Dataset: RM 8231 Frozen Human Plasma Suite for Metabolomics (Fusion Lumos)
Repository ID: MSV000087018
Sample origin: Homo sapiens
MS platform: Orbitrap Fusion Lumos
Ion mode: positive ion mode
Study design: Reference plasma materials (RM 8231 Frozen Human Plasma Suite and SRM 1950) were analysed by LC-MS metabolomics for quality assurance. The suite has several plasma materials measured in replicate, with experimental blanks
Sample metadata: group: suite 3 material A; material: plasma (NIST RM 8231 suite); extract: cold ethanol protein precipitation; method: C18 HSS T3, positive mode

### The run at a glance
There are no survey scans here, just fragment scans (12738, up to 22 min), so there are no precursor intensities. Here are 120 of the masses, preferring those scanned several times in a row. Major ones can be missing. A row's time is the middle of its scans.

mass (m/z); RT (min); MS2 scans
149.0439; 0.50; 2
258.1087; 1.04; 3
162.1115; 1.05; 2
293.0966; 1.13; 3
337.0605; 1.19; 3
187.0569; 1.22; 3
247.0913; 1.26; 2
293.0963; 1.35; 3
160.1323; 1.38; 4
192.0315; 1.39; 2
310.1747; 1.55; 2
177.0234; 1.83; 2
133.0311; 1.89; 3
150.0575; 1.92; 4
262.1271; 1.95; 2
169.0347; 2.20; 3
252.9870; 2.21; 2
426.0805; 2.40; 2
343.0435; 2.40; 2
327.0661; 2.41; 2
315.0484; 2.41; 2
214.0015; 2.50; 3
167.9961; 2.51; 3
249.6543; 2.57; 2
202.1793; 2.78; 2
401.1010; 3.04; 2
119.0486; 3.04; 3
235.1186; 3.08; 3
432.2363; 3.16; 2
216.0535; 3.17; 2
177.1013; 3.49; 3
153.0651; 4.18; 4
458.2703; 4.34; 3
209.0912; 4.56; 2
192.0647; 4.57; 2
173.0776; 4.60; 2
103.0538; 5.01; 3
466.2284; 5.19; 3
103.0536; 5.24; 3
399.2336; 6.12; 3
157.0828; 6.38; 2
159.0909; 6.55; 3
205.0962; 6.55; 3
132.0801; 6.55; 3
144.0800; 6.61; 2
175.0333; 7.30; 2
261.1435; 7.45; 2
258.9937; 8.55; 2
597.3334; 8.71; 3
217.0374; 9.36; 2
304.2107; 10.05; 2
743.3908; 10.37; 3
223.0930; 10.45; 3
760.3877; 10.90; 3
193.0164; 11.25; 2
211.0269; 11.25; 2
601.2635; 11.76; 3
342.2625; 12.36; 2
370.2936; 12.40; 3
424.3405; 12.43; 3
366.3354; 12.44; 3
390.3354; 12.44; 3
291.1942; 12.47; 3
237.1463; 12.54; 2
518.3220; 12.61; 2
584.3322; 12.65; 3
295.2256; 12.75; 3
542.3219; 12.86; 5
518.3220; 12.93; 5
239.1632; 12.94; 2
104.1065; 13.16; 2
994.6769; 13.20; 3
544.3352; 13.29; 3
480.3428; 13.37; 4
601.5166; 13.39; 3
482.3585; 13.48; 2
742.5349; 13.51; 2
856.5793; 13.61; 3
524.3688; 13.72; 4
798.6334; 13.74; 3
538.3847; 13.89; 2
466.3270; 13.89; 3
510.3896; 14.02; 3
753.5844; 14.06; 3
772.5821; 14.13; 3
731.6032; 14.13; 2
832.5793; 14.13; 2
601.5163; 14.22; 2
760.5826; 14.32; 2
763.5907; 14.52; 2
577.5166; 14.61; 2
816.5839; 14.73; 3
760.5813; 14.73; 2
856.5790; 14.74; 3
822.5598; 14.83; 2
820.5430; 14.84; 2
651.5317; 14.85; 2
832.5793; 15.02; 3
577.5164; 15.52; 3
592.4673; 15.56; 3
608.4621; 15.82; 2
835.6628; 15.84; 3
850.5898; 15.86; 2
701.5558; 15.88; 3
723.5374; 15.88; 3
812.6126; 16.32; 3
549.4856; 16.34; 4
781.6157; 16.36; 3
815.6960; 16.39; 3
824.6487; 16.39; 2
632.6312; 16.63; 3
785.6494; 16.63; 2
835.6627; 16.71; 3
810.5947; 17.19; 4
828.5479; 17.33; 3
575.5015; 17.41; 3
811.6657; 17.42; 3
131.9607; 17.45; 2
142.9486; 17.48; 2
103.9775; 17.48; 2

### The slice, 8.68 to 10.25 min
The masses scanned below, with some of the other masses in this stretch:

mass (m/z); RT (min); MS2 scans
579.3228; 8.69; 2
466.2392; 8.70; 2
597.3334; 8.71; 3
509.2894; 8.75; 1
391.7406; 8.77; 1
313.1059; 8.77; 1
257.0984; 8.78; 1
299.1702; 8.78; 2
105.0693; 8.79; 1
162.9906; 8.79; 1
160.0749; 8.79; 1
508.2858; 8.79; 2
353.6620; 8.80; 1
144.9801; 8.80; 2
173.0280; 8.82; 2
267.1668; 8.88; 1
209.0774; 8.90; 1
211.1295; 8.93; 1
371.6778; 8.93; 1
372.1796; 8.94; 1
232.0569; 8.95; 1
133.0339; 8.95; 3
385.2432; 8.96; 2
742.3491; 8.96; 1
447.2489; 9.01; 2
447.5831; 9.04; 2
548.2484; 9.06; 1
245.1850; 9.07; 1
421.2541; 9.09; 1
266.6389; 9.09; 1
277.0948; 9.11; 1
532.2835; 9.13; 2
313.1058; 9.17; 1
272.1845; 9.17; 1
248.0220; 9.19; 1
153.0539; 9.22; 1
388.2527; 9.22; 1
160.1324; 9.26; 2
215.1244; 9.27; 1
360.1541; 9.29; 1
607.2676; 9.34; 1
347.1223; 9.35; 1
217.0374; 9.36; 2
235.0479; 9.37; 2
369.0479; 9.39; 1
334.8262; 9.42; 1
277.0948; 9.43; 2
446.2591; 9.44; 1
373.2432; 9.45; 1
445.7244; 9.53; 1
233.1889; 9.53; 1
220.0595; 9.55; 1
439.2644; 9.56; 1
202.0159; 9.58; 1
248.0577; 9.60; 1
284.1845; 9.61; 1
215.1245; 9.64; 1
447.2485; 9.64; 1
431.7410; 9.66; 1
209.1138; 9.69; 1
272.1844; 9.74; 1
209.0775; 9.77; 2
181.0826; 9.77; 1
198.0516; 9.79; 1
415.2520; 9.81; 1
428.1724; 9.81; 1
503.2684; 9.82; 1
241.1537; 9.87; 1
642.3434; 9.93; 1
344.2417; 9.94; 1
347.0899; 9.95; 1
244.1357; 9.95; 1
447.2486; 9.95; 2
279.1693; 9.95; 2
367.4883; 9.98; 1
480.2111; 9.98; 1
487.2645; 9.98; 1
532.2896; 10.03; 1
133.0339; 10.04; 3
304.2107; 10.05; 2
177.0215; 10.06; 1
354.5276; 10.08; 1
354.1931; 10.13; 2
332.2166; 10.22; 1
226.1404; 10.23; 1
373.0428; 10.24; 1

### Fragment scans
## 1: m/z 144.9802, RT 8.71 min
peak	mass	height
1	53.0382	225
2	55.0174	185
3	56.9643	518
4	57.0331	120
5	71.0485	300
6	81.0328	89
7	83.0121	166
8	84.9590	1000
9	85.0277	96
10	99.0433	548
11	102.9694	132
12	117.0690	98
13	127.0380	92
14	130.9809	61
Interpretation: Losses from the precursor: C2H2O to 102.9694, C2H4O2 to 84.9590. Low-mass fragments fit 83.0121 C4H3O2+. Formula: undetermined. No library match.

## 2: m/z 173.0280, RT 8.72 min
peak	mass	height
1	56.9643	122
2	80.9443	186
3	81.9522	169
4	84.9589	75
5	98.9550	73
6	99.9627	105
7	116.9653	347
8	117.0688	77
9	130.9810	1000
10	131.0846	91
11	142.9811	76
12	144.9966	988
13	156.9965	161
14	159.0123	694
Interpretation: Reads as inorganic or metal-containing ion. A better scan would help confirm this. Estimated probability 0.78.

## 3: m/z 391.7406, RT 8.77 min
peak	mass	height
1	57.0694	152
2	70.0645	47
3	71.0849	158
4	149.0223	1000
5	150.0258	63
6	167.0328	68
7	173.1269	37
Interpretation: Low-mass fragments fit 71.0849 C5H11+, 57.0694 C4H9+. Formula: undetermined. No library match.

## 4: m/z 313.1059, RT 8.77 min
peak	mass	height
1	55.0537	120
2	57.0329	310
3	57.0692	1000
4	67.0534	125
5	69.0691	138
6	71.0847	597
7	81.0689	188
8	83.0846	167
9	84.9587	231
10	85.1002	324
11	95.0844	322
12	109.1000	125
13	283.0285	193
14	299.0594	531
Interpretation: Low-mass fragments fit 109.1000 C8H13+, 95.0844 C7H11+, 85.1002 C6H13+, 83.0846 C6H11+, 81.0689 C6H9+, 71.0847 C5H11+, 69.0691 C5H9+, 67.0534 C5H7+, 57.0692 C4H9+, 57.0329 C3H5O+, 55.0537 C4H7+. Formula: undetermined. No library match.

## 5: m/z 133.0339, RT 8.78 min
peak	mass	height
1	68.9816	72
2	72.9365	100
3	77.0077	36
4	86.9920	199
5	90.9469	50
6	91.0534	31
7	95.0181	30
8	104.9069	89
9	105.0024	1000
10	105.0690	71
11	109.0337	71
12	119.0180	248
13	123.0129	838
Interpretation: Likely magnesium adduct ion: MgC3H9O4+. Estimated probability 0.97.

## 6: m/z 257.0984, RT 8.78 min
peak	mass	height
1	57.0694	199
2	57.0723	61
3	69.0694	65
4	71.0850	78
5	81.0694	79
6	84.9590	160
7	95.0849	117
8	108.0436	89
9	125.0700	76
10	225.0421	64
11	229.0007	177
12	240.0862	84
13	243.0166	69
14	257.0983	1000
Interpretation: Low-mass fragments fit 125.0700 C6H9N2O+, 108.0436 C6H6NO+, 95.0849 C7H11+, 81.0694 C6H9+, 71.0850 C5H11+, 69.0694 C5H9+, 57.0694 C4H9+. Formula: undetermined. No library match.

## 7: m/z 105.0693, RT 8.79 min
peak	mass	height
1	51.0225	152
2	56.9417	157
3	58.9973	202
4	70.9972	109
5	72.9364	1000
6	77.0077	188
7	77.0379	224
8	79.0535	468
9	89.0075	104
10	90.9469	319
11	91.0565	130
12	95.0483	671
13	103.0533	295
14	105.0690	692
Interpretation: Best ion formula, uncertain: C8H9+. Some main peaks are unassigned, so the spectrum may be mixed.

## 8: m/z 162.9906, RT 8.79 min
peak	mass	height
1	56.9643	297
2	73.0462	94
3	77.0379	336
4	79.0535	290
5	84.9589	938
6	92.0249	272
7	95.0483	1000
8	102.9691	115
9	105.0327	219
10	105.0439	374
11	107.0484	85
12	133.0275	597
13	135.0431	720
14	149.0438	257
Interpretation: Likely calcium adduct ion: CaC3H7O5+. Estimated probability 0.51.

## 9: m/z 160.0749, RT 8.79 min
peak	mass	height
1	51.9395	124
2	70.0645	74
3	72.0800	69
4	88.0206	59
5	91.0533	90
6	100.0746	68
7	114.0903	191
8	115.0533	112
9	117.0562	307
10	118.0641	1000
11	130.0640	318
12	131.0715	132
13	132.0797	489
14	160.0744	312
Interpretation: [M+H]+ of C10H9NO; probably Indole-3-acetaldehyde, O=CCc1c[nH]c2ccccc12 or a near isomer. Estimated probability 0.70.
Peaks: 91.0533 = C7H7+ | 115.0533 = C9H7+ | 117.0562 = C8H7N+• | 118.0641 = C8H8N+ | 130.0640 = C9H8N+ | 131.0715 = C9H9N+• | 132.0797 = C9H10N+ | 160.0744 = C10H10NO+ (precursor)
Candidates for C10H9NO [M+H]+, with the chance of each: Indole-3-acetaldehyde, O=CCc1c[nH]c2ccccc12 24% | not listed 76%

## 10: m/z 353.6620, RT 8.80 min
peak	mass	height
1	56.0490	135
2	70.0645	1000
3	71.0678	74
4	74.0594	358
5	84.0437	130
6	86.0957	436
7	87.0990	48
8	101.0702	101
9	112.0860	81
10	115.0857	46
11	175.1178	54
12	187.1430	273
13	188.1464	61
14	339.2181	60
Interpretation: Low-mass fragments fit 112.0860 C5H10N3+, 101.0702 C4H9N2O+, 86.0957 C5H12N+, 84.0437 C4H6NO+, 74.0594 C3H8NO+, 70.0645 C4H8N+, 56.0490 C3H6N+. Formula: undetermined. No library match.

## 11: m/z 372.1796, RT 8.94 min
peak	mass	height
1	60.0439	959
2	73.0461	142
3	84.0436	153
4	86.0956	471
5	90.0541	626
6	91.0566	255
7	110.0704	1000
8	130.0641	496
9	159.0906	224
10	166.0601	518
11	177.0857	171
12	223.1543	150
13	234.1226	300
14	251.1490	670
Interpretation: Low-mass fragments fit 159.0906 C10H11N2+, 130.0641 C9H8N+, 110.0704 C5H8N3+, 90.0541 C3H8NO2+, 86.0956 C5H12N+, 84.0436 C4H6NO+, 60.0439 C2H6NO+. Formula: undetermined. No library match.

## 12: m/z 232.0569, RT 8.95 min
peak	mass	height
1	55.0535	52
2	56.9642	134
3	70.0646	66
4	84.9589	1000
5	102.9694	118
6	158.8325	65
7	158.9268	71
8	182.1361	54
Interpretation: Low-mass fragments fit 70.0646 C4H8N+, 55.0535 C4H7+. Formula: undetermined. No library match.

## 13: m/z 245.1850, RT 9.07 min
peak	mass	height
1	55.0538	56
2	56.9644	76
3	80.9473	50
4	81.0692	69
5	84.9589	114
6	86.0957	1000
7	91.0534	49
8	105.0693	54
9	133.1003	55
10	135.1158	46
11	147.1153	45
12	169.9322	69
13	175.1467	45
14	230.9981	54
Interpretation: C12H25N2O3+; most likely C12H24N2O3 as [M+H]+. No structure assigned. Estimated probability 0.80.
Peaks: 55.0538 = C4H7+ | 81.0692 = C6H9+ | 86.0957 = C5H12N+ | 91.0534 = C7H7+ | 105.0693 = C8H9+ | 133.1003 = C10H13+ | 135.1158 = C10H15+ | 147.1153 = C11H15+

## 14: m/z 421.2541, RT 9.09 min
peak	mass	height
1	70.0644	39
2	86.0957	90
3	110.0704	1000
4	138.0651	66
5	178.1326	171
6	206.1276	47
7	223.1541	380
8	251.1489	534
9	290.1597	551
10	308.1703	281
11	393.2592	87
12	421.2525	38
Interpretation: Low-mass fragments fit 138.0651 C6H8N3O+, 110.0704 C5H8N3+, 86.0957 C5H12N+. Candidate ion formulas, none certain: C20H33N6O4+ 0.16. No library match.

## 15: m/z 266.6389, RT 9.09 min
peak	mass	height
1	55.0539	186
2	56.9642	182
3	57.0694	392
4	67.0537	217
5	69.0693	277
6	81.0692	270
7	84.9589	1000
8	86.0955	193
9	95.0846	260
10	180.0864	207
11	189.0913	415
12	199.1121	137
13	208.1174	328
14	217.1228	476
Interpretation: Low-mass fragments fit 57.0694 C4H9+, 55.0539 C4H7+. Formula: undetermined. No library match.

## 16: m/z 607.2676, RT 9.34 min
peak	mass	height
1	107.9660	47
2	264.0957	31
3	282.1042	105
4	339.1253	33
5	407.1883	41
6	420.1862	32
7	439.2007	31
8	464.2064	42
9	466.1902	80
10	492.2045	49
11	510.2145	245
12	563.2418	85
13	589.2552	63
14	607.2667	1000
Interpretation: C25H40N6NaO10+; most likely C25H40N6O10 as [M+Na]+. No structure assigned. This ion alone may not settle the call. Estimated probability 0.72.
Peaks: 264.0957 = C12H14N3O4+ | 282.1042 = C10H17N3NaO5+ | 589.2552 = C25H38N6NaO9+ | 607.2667 = C25H40N6NaO10+ (precursor)

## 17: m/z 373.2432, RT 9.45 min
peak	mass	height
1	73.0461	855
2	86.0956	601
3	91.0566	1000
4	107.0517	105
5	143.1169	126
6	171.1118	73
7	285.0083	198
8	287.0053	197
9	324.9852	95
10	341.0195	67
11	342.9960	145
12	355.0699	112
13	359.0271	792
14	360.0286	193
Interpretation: Reads as siloxane background ion. Estimated probability 0.95.

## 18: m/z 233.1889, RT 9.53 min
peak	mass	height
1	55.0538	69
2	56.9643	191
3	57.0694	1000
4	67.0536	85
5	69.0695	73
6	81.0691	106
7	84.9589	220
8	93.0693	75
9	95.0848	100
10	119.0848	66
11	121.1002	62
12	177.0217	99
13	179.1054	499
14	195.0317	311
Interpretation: Composition C16H25O+; not identified further. Some main peaks are unassigned, so the spectrum may be mixed.

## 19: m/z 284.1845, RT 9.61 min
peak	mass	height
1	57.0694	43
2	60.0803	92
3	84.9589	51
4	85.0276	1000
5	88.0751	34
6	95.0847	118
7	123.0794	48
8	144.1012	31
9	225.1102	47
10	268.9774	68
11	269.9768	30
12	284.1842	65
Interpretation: Level 3: CAR 8:2 | C15H25NO4 | [M+H]+. Double-bond position and branching are not determined.
Peaks: 57.0694 = C4H9+ | 60.0803 = C3H10N+ | 85.0276 = C4H5O2+ | 95.0847 = C7H11+ | 123.0794 = C8H11O+ | 225.1102 = C12H17O4+ | 284.1842 = C15H26NO4+ (precursor)

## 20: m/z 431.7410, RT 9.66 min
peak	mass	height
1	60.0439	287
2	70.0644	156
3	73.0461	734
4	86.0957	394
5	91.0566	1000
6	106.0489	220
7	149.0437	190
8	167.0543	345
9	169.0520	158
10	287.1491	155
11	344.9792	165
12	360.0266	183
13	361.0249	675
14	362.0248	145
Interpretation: Low-mass fragments fit 149.0437 C5H9O5+, 106.0489 C3H8NO3+, 86.0957 C5H12N+, 70.0644 C4H8N+, 60.0439 C2H6NO+. Formula: undetermined. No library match.

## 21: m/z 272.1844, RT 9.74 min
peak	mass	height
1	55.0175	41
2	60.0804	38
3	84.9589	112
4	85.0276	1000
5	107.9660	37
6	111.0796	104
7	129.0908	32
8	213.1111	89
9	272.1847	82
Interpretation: Lipid: CAR 7:1 (C14H25NO4, [M+H]+). The chain is known only by its carbons and double bonds.
Peaks: 55.0175 = C3H3O+ | 85.0276 = C4H5O2+ | 111.0796 = C7H11O+ | 213.1111 = C11H17O4+ | 272.1847 = C14H26NO4+ (precursor)

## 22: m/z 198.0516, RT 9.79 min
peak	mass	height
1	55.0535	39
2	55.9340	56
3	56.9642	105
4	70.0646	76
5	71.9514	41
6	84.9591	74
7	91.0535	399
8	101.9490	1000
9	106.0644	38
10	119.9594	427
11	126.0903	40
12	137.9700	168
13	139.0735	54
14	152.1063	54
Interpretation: Reads as metal adduct ion. Estimated probability 0.62.

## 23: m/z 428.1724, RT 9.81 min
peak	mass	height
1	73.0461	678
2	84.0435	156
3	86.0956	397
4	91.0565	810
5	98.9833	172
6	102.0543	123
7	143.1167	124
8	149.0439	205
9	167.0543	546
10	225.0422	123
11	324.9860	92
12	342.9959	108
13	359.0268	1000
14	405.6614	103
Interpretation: Reads as siloxane background ion. Estimated probability 0.95.

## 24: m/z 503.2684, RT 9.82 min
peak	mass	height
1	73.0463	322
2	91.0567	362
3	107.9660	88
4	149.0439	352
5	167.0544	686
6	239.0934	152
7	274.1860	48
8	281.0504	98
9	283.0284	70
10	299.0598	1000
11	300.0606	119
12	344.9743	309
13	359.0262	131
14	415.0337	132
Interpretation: Reads as siloxane background ion. Estimated probability 0.95.

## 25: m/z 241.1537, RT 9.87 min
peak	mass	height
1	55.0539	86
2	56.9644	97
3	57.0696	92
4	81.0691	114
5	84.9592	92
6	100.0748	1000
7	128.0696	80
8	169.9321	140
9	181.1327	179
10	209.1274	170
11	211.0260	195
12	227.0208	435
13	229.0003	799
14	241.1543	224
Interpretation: Composition C12H21N2O3+; not identified further.

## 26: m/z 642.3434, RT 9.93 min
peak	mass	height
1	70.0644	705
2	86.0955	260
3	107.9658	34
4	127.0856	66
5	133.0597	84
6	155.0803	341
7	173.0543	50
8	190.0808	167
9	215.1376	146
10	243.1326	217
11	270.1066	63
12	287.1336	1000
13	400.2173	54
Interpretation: C28H48N7O10+; most likely C28H47N7O10 as [M+H]+. No structure assigned. Estimated probability 0.96.
Peaks: 70.0644 = C4H8N+ | 86.0955 = C5H12N+ | 127.0856 = C6H11N2O+ | 133.0597 = C4H9N2O3+ | 155.0803 = C7H11N2O2+ | 173.0543 = C6H9N2O4+ | 190.0808 = C6H12N3O4+ | 215.1376 = C10H19N2O3+ | 270.1066 = C11H16N3O5+ | 287.1336 = C11H19N4O5+

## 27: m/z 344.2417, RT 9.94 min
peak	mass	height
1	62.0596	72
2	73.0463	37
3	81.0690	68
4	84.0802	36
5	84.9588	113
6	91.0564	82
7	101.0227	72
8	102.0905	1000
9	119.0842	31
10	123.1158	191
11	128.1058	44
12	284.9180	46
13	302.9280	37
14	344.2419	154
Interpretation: C18H34NO5+; most likely C18H33NO5 as [M+H]+. No structure assigned. Estimated probability 0.96.
Peaks: 62.0596 = C2H8NO+ | 81.0690 = C6H9+ | 101.0227 = C4H5O3+ | 102.0905 = C5H12NO+ | 123.1158 = C9H15+ | 128.1058 = C7H14NO+ | 344.2419 = C18H34NO5+ (precursor)

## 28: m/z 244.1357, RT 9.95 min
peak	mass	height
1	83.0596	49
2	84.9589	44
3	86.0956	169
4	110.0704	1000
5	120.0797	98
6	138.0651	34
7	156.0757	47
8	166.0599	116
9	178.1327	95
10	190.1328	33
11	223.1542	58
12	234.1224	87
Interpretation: Low-mass fragments fit 86.0956 C5H12N+. Formula: undetermined. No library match.

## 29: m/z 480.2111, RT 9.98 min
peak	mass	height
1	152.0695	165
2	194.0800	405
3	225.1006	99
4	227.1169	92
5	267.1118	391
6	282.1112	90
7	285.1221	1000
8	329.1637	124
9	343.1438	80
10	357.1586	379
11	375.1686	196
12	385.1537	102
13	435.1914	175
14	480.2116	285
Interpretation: C26H30N3O6+; most likely C26H29N3O6 as [M+H]+. No structure assigned. Estimated probability 0.95. Class: Tetrapyrroles and derivatives.
Peaks: 152.0695 = C8H10NO2+ | 194.0800 = C10H12NO3+ | 225.1006 = C14H13N2O+ | 227.1169 = C14H15N2O+ | 267.1118 = C16H15N2O2+ | 282.1112 = C17H16NO3+ | 285.1221 = C16H17N2O3+ | 375.1686 = C23H23N2O3+ | 480.2116 = C26H30N3O6+ (precursor)
Candidates for C26H29N3O6 [M+H]+, with the chance of each: C=CC1=C(C)C(=Cc2[nH]c(Cc3[nH]c(C=O)c(C)c3CCC(=O)O)c(CCC(=O)O)c2C)NC1=O 11% | C=CC1=C(C)C(=O)NC1=Cc1[nH]c(Cc2[nH]c(C=O)c(C)c2CCC(=O)O)c(CCC(=O)O)c1C 9% | not listed 80%

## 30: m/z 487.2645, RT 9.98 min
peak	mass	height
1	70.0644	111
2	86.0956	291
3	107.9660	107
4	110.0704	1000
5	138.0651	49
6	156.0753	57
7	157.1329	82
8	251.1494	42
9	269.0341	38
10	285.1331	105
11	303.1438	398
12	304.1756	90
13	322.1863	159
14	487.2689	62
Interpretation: C24H35N6O5+; most likely C24H34N6O5 as [M+H]+. No structure assigned. Estimated probability 0.99. Class: Polypeptides.
Peaks: 70.0644 = C4H8N+ | 86.0956 = C5H12N+ | 110.0704 = C5H8N3+ | 138.0651 = C6H8N3O+ | 156.0753 = C6H10N3O2+ | 157.1329 = C8H17N2O+ | 285.1331 = C15H17N4O2+ | 322.1863 = C17H26N2O4+•
Candidates for C24H34N6O5 [M+H]+, with the chance of each: CC(C)CC(NC(=O)C(C)N)C(=O)NC(Cc1cnc[nH]1)C(=O)NC(Cc1ccccc1)C(=O)O (in silico) 9% | CCC(C)C(NC(=O)C(C)N)C(=O)NC(Cc1cnc[nH]1)C(=O)NC(Cc1ccccc1)C(=O)O (in silico) 7% | not listed 84%

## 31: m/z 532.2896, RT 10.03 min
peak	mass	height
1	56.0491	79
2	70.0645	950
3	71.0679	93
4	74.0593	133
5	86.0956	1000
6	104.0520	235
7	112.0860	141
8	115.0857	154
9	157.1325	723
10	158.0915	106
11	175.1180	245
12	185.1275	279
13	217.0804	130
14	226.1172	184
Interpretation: Low-mass fragments fit 158.0915 C6H12N3O2+, 157.1325 C8H17N2O+, 115.0857 C5H11N2O+, 112.0860 C5H10N3+, 86.0956 C5H12N+, 74.0593 C3H8NO+, 70.0645 C4H8N+, 56.0491 C3H6N+. Formula: undetermined. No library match.

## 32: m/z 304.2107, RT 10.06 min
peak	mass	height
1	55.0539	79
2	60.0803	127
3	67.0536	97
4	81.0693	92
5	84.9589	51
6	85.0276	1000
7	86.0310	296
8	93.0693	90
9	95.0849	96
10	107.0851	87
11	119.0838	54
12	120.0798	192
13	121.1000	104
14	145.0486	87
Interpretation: [M+H]+ of CAR 8:0;O, C15H29NO5 (rule-based lipid annotation). The places of the oxygens and of any double bond are not determined.
Peaks: 55.0539 = C4H7+ | 60.0803 = C3H10N+ | 67.0536 = C5H7+ | 81.0693 = C6H9+ | 85.0276 = C4H5O2+ | 93.0693 = C7H9+ | 95.0849 = C7H11+ | 107.0851 = C8H11+ | 119.0838 = C9H11+ | 120.0798 = C8H10N+ | 121.1000 = C9H13+ | 145.0486 = C6H9O4+

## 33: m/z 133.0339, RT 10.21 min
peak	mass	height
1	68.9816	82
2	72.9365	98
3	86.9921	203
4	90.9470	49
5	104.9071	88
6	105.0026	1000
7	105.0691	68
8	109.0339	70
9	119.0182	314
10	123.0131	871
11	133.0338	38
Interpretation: Likely magnesium adduct ion: MgC3H9O4+. Estimated probability 0.97.

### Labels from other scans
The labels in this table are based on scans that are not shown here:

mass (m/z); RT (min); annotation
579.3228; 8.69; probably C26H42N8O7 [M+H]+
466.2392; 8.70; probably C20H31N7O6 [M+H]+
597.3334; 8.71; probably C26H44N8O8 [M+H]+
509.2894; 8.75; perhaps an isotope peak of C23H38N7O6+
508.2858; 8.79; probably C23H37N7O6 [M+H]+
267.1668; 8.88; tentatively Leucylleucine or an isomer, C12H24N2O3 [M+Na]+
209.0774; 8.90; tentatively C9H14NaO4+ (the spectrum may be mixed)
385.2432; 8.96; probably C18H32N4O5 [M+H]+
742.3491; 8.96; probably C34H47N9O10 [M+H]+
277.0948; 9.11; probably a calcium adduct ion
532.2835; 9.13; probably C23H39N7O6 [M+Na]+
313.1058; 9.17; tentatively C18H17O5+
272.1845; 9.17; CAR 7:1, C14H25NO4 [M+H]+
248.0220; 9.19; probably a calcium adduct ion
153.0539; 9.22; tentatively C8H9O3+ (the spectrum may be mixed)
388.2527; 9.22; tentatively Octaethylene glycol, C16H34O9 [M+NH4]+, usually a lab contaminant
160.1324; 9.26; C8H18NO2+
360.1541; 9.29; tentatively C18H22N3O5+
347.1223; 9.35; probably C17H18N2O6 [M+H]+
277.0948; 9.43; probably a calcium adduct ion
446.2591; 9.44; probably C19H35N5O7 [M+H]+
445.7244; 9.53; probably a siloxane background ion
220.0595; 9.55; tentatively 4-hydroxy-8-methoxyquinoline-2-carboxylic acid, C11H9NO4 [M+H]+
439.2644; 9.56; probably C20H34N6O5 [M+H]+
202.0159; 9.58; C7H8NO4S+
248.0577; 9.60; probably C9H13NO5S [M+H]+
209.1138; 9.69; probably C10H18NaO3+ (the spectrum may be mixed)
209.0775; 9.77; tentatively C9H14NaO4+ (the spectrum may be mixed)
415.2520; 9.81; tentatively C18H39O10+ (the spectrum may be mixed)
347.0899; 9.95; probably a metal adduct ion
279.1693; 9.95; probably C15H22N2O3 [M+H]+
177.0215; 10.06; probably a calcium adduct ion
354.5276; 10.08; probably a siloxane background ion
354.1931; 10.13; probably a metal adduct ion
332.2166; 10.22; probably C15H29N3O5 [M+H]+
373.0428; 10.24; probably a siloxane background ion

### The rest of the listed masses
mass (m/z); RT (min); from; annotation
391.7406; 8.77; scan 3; unknown
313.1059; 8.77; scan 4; unknown
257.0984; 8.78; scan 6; unknown
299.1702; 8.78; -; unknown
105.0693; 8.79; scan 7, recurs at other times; tentatively C8H9+ (the spectrum may be mixed) (perhaps background, or a peak's tail)
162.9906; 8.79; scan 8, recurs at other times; probably a calcium adduct ion (perhaps background, or a peak's tail)
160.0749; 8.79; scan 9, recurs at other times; likely Indole-3-acetaldehyde or an isomer, C10H9NO [M+H]+ (perhaps background, or a peak's tail)
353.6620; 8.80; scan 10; unknown
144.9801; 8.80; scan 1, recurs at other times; unknown (perhaps background, or a peak's tail)
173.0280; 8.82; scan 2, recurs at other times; probably an inorganic or metal-containing ion (perhaps background, or a peak's tail)
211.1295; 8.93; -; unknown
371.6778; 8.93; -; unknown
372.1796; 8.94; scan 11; unknown
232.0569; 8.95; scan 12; unknown
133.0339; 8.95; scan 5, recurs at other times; probably a magnesium adduct ion (perhaps background, or a peak's tail)
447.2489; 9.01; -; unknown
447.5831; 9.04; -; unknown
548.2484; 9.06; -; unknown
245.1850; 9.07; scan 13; probably C12H24N2O3 [M+H]+
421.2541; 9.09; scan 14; unknown
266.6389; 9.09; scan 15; unknown
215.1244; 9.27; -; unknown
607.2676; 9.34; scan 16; probably C25H40N6O10 [M+Na]+
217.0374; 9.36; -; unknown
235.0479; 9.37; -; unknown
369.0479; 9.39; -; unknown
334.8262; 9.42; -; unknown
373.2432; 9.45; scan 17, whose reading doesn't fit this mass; unknown
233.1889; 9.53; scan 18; probably C16H25O+ (the spectrum may be mixed)
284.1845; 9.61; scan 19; CAR 8:2, C15H25NO4 [M+H]+
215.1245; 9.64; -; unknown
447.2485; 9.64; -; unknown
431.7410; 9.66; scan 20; unknown
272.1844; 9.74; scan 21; CAR 7:1, C14H25NO4 [M+H]+
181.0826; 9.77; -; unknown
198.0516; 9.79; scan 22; probably a metal adduct ion
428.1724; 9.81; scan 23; probably a siloxane background ion
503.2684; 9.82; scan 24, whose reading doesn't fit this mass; unknown
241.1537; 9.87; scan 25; probably C12H21N2O3+
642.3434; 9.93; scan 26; probably C28H47N7O10 [M+H]+
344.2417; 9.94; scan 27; probably C18H33NO5 [M+H]+
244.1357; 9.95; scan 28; unknown
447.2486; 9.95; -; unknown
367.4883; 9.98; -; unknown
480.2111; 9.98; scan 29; probably C26H29N3O6 [M+H]+
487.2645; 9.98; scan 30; probably C24H34N6O5 [M+H]+
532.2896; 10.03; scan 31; unknown
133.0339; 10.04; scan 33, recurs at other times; probably a magnesium adduct ion (perhaps background, or a peak's tail)
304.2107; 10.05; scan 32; CAR 8:0;O, C15H29NO5 [M+H]+
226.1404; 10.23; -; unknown